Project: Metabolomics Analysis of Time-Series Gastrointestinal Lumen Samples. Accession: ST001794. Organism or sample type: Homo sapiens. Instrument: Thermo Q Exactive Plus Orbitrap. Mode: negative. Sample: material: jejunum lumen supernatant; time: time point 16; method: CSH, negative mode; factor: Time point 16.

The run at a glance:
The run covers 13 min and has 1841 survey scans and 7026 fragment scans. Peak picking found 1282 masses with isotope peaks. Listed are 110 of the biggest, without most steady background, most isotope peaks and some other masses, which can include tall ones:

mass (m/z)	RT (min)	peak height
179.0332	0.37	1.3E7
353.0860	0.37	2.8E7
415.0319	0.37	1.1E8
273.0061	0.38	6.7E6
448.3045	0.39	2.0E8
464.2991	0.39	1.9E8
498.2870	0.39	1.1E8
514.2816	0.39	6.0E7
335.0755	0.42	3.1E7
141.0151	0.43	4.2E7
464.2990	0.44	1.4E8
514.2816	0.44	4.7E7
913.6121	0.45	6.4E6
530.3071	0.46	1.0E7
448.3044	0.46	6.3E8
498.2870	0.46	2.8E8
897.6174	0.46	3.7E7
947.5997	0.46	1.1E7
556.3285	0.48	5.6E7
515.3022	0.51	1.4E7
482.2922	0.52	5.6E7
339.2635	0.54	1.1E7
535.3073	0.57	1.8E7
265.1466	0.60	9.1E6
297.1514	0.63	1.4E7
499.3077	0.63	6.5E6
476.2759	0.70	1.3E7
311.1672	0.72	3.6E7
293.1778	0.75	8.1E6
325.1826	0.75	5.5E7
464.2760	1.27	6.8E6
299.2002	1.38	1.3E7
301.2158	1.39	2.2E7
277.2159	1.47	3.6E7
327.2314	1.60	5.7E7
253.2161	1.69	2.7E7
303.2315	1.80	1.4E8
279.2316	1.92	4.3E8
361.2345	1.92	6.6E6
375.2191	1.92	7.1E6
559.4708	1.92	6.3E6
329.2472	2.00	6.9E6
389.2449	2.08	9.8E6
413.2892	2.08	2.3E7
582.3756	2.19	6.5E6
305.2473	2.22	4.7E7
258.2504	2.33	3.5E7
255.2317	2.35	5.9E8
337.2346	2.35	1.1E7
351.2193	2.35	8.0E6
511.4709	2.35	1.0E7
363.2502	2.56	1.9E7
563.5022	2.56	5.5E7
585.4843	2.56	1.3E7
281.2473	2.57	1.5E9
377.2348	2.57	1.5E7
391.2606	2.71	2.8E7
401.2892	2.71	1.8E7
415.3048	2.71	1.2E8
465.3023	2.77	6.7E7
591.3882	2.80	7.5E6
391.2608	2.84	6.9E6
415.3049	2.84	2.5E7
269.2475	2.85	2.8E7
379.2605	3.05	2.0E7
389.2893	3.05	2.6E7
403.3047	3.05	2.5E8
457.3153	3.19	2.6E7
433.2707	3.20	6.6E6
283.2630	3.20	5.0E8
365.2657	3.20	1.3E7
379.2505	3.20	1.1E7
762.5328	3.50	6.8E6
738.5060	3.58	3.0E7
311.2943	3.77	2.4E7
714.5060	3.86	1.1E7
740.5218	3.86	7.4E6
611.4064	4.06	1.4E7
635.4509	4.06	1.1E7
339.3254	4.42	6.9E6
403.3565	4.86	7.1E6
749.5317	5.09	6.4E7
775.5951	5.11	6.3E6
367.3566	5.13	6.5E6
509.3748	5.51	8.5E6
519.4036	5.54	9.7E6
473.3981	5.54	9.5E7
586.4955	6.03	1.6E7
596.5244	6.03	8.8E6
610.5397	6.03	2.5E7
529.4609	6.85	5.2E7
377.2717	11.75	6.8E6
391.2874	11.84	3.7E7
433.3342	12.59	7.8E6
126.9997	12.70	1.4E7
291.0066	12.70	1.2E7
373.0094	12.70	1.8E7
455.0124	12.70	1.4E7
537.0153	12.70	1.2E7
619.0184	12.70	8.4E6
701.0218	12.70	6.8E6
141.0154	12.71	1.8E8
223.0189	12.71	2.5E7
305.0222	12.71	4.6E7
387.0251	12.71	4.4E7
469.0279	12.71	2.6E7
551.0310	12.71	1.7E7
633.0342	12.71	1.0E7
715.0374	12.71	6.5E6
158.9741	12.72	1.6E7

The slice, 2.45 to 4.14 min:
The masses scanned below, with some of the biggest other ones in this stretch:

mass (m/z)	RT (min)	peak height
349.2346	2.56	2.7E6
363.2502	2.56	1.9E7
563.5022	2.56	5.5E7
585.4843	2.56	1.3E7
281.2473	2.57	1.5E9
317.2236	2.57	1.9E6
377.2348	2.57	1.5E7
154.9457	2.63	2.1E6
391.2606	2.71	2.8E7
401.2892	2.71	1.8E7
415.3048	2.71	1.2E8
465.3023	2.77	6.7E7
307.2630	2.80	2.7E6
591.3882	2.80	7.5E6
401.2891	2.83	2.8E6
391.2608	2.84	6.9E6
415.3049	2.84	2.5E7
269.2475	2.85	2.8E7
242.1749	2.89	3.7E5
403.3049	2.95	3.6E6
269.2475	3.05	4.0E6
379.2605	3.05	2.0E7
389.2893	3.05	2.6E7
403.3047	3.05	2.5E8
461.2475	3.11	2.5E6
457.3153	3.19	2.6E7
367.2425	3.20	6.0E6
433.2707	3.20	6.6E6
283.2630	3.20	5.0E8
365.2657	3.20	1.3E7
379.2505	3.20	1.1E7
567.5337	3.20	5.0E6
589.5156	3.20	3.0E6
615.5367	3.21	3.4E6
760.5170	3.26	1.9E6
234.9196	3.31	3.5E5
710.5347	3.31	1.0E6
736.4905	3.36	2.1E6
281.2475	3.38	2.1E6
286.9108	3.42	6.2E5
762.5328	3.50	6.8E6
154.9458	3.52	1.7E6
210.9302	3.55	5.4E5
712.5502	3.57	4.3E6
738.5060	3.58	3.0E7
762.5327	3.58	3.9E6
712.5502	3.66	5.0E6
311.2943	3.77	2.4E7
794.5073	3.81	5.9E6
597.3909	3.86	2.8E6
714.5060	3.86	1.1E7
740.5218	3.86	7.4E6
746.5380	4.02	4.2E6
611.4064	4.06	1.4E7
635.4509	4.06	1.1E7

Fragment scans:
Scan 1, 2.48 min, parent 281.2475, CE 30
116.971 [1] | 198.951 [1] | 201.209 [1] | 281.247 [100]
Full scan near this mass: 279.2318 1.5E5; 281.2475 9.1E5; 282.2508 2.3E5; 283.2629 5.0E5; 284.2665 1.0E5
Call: Best ion formula, uncertain: C18H33O2-.

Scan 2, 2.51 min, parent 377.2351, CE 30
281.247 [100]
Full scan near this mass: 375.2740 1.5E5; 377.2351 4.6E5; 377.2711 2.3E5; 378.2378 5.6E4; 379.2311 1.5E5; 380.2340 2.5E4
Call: Best ion formula, uncertain: C19H37O5S-. A better scan would help confirm this. (p = 0.77).
Peaks:
- 281.247: C18H33O2- (CH4O3S lost)
Candidates for C19H38O5S [M-H]-, with the chance of each:
- 1-methoxy-1-oxooctadecane-2-sulfonic acid, CCCCCCCCCCCCCCCCC(C(=O)OC)S(=O)(=O)O, p=15%
- 18-methoxy-18-oxooctadecane-9-sulfonic acid, CCCCCCCCC(CCCCCCCCC(=O)OC)S(=O)(=O)O, p=4%
- something else, p=81%

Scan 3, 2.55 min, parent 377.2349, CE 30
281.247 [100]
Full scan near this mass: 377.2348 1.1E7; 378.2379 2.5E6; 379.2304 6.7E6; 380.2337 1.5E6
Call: Best ion formula, uncertain: C19H37O5S-. A better scan would help confirm this. (p = 0.77).
Peaks:
- 281.247: C18H33O2- (CH4O3S lost)
Candidates for C19H38O5S [M-H]-, with the chance of each:
- 1-methoxy-1-oxooctadecane-2-sulfonic acid, CCCCCCCCCCCCCCCCC(C(=O)OC)S(=O)(=O)O, p=15%
- 18-methoxy-18-oxooctadecane-9-sulfonic acid, CCCCCCCCC(CCCCCCCCC(=O)OC)S(=O)(=O)O, p=4%
- something else, p=81%

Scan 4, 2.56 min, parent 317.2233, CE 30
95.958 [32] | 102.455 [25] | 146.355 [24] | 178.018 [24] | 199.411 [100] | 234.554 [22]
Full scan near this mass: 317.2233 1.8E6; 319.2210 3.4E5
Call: Comes out with scan 1, and the two masses fit one molecule, C18H34O2, as [M-H]- there and [M+Cl]- here. So this ion is probably C18H34ClO2-.

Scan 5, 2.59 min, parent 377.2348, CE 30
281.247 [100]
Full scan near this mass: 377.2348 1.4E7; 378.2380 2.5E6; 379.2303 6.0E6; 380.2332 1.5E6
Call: Best ion formula, uncertain: C19H37O5S-. A better scan would help confirm this. (p = 0.77).
Peaks:
- 281.247: C18H33O2- (CH4O3S lost)
Candidates for C19H38O5S [M-H]-, with the chance of each:
- 1-methoxy-1-oxooctadecane-2-sulfonic acid, CCCCCCCCCCCCCCCCC(C(=O)OC)S(=O)(=O)O, p=15%
- 18-methoxy-18-oxooctadecane-9-sulfonic acid, CCCCCCCCC(CCCCCCCCC(=O)OC)S(=O)(=O)O, p=4%
- something else, p=81%

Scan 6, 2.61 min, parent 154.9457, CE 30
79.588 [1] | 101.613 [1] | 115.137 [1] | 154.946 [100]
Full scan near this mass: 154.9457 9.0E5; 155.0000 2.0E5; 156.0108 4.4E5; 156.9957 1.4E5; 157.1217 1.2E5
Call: Best ion formula, uncertain: C7HCl2-. May be an in-source fragment.

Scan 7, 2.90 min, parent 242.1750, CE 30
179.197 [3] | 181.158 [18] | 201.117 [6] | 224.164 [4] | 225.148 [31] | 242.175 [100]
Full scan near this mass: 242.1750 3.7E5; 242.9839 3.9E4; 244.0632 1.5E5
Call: Composition C13H24NO3-; not identified further. A better scan would help confirm this. (p = 0.94).
Peaks:
- 242.175: C13H24NO3- precursor
- 225.148: C13H21O3- (NH3 lost)
- 224.164: C13H22NO2- (H2O lost)
- 181.158: C12H21O- (CH3NO2 lost)
Candidates for C13H25NO3 [M-H]-, with the chance of each:
- 2-amino-8-oxotridecanoic acid, CCCCCC(=O)CCCCCC(N)C(=O)O, p=9%
- 2-amino-4-oxotridecanoic acid, CCCCCCCCCC(=O)CC(N)C(=O)O, p=4%
- Val-C8:0, CCCCCCCC(=O)NC(C(=O)O)C(C)C, p=3%
- something else, p=84%

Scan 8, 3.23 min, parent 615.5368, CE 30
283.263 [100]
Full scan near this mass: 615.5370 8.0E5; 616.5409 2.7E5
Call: Best ion formula, uncertain: C40H71O4-. A better scan would help confirm this. (p = 0.80).
Peaks:
- 283.263: C18H35O2-

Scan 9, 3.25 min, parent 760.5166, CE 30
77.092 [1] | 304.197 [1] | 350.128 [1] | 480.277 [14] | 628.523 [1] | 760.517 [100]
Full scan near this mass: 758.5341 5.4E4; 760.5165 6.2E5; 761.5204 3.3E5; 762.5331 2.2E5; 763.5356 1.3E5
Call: Best ion formula, uncertain: C44H74NO7S-. (p = 0.53).
Peaks:
- 760.517: C44H74NO7S- precursor
- 480.277: C26H42NO5S-
Candidates for C44H75NO7S [M-H]-, with the chance of each:
- CCCCCC=CCC=CCCCCCCCC(=O)OC1CCC2(C)C(CCC3C2CC(O)C2(C)C(C(C)CCC(=O)NCCS(=O)(=O)O)CCC32)C1, p=33%
- something else, p=67%

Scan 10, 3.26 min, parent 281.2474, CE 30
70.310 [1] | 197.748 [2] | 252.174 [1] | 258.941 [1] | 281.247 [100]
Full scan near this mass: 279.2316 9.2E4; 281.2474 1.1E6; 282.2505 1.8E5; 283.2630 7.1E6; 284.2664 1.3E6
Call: Composition C18H33O2-; not identified further. A better scan would help confirm this.

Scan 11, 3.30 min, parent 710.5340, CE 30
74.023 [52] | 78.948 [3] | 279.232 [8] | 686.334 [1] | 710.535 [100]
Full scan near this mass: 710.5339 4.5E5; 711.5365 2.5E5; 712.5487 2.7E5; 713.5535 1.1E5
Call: Best ion formula, uncertain: C44H72NO6-. A better scan would help confirm this.

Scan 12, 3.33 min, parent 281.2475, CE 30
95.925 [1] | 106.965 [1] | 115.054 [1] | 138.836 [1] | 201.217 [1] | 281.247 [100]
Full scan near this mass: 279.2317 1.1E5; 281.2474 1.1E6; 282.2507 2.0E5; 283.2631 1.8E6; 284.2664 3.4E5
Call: Best ion formula, uncertain: C18H33O2-. May be an in-source fragment.

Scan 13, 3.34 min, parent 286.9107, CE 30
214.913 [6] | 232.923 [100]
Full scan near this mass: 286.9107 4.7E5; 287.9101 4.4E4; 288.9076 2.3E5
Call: Likely inorganic or metal-containing ion. A better scan would help confirm this. (p = 0.78)

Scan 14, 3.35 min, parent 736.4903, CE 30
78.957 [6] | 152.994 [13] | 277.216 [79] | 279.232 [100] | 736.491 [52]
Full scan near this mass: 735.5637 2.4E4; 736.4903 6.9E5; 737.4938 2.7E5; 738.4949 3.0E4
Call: A weak lead: PE 36:5, C41H72NO8P, [M-H]-. (p = 0.53).
Peaks:
- 736.491: C41H71NO8P- precursor
- 279.232: C18H31O2-
- 277.216: C18H29O2-
- 152.994: C3H6O5P-

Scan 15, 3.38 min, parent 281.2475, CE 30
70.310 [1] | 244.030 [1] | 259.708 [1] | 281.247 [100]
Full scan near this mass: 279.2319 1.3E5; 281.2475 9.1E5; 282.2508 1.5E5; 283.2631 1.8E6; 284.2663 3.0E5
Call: Best ion formula, uncertain: C18H33O2-. A better scan would help confirm this.

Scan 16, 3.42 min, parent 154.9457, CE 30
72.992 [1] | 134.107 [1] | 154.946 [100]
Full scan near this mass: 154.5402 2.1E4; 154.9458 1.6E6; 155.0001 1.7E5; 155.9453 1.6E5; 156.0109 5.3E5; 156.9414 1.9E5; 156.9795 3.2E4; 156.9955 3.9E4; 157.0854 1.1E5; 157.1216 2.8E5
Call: Likely inorganic or metal-containing ion. A better scan would help confirm this. (p = 0.76)

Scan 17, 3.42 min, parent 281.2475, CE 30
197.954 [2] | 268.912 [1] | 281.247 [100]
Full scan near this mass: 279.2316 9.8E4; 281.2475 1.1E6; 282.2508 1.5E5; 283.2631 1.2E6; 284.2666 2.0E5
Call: Best ion formula, uncertain: C18H33O2-. A better scan would help confirm this.

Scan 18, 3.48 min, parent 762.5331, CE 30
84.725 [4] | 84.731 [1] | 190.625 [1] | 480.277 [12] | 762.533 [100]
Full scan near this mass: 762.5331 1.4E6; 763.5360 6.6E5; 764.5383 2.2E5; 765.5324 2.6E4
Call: Ion C44H76NO7S-, likely [M-H]- of C44H77NO7S; structure open. A better scan would help confirm this. (p = 0.75).
Peaks:
- 762.533: C44H76NO7S- precursor
- 480.277: C26H42NO5S-
Candidates for C44H77NO7S [M-H]-, with the chance of each:
- CCCCCCCCC=CCCCCCCCC(=O)OC1CCC2(C)C(CCC3C2CC(O)C2(C)C(C(C)CCC(=O)NCCS(=O)(=O)O)CCC32)C1, p=34%
- something else, p=66%

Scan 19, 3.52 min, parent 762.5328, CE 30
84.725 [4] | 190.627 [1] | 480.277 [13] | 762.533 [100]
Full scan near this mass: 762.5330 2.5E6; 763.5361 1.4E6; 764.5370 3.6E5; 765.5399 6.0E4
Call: Ion C44H76NO7S-, likely [M-H]- of C44H77NO7S; structure open. A better scan would help confirm this. (p = 0.75).
Peaks:
- 762.533: C44H76NO7S- precursor
- 480.277: C26H42NO5S-
Candidates for C44H77NO7S [M-H]-, with the chance of each:
- CCCCCCCCC=CCCCCCCCC(=O)OC1CCC2(C)C(CCC3C2CC(O)C2(C)C(C(C)CCC(=O)NCCS(=O)(=O)O)CCC32)C1, p=34%
- something else, p=66%

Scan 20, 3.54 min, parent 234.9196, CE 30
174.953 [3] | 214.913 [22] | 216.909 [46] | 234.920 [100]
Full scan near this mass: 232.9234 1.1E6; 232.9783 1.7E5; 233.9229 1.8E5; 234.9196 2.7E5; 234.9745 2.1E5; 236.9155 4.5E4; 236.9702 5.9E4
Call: Likely inorganic or metal-containing ion. A better scan would help confirm this. (p = 0.78)

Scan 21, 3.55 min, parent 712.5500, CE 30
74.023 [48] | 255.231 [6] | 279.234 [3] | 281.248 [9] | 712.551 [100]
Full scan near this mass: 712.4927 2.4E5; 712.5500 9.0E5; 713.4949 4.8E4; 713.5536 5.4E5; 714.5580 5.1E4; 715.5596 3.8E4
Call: Ion C44H74NO6-, likely [M-H]- of C44H75NO6; structure open.

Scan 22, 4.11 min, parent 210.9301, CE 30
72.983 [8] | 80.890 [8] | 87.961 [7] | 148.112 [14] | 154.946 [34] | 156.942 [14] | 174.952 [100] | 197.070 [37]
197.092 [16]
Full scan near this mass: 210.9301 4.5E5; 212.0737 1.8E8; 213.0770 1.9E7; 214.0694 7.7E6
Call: Likely inorganic or metal-containing ion. (p = 0.80)

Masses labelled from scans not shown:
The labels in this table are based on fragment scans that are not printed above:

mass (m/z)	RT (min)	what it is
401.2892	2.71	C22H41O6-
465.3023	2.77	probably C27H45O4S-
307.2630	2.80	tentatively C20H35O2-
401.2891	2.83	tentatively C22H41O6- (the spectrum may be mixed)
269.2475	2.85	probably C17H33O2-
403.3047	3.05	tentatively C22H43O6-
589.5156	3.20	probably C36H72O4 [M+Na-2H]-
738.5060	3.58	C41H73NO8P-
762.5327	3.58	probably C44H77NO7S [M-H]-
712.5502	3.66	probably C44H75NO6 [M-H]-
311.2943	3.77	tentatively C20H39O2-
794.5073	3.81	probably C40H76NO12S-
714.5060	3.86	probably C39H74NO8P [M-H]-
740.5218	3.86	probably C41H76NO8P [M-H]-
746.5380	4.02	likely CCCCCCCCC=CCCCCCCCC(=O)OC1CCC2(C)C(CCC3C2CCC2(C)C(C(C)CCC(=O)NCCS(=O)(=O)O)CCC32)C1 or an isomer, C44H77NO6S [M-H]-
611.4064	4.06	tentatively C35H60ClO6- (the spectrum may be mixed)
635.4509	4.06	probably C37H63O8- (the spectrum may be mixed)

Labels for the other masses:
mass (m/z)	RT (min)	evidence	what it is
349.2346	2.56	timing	probably [M-H+HCOONa]- of the molecule that gives 281.2473 (tentatively C18H34O2)
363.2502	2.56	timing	probably [M-H+CH3COONa]- of the molecule that gives 281.2473 (tentatively C18H34O2)
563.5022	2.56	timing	probably [2M-H]- of the molecule that gives 281.2473 (tentatively C18H34O2)
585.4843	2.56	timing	probably [2M+Na-2H]- of the molecule that gives 281.2473 (tentatively C18H34O2)
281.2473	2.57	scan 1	tentatively C18H33O2-, which with 317.2236, 349.2346, 363.2502, 563.5022 and 585.4843 fits [M-H]- of C18H34O2
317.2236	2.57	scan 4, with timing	probably [M+Cl]- of the molecule that gives 281.2473 (tentatively C18H34O2)
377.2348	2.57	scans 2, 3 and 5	tentatively C19H37O5S-
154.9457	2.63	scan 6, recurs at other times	tentatively C7HCl2- (perhaps background, or a peak's tail)
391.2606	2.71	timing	probably [M+Cl]- of the molecule that gives 401.2892 (C21H40O4)
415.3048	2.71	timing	probably [M+CH3COO]- of the molecule that gives 401.2892 (C21H40O4)
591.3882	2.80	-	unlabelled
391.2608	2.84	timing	probably [M+Cl]- of the molecule that gives 401.2891 (tentatively C21H40O4)
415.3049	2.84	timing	probably [M+CH3COO]- of the molecule that gives 401.2891 (tentatively C21H40O4)
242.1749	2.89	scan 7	probably C13H24NO3-
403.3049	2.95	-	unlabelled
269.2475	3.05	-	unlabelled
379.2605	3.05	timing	probably [M+Cl]- of the molecule that gives 403.3047 (tentatively C20H40O4)
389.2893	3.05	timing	probably [M+HCOO]- of the molecule that gives 403.3047 (tentatively C20H40O4)
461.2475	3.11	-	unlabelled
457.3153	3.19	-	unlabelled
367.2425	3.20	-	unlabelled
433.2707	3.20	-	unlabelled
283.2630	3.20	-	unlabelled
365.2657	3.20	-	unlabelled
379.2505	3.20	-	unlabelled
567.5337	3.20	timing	probably [M-H]- of the molecule that gives 589.5156 (C36H72O4)
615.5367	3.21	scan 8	tentatively C40H71O4-
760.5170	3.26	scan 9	tentatively C44H74NO7S-
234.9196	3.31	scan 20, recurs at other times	probably an inorganic or metal-containing ion (perhaps background, or a peak's tail)
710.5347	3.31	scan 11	tentatively C44H72NO6-
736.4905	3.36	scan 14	tentatively PE 36:5, C41H72NO8P [M-H]-
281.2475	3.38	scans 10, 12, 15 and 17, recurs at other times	probably C18H33O2- (perhaps background, or a peak's tail)
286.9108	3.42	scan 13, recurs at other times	probably an inorganic or metal-containing ion (perhaps background, or a peak's tail)
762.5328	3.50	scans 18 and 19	probably C44H77NO7S [M-H]-
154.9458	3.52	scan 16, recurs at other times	probably an inorganic or metal-containing ion (perhaps background, or a peak's tail)
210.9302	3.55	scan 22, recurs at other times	probably an inorganic or metal-containing ion (perhaps background, or a peak's tail)
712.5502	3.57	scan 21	probably C44H75NO6 [M-H]-
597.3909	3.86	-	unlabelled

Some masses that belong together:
- At 2.57 min, 6 masses probably come from one molecule, C18H34O2: 281.2473 [M-H]-, 317.2236 [M+Cl]-, 349.2346 [M-H+HCOONa]-, 363.2502 [M-H+CH3COONa]-, 563.5022 [2M-H]- and 585.4843 [2M+Na-2H]-.
- At 2.71 min, 3 masses probably come from one molecule, C21H40O4: 401.2892 [M+HCOO]-, 415.3048 [M+CH3COO]- and 391.2606 [M+Cl]-.
- At 2.83 min, 3 masses probably come from one molecule, C21H40O4: 401.2891 [M+HCOO]-, 415.3049 [M+CH3COO]- and 391.2608 [M+Cl]-.
- At 3.05 min, 3 masses probably come from one molecule, C20H40O4: 403.3047 [M+CH3COO]-, 389.2893 [M+HCOO]- and 379.2605 [M+Cl]-.
- At 3.20 min, 2 masses probably come from one molecule, C36H72O4: 589.5156 [M+Na-2H]- and 567.5337 [M-H]-.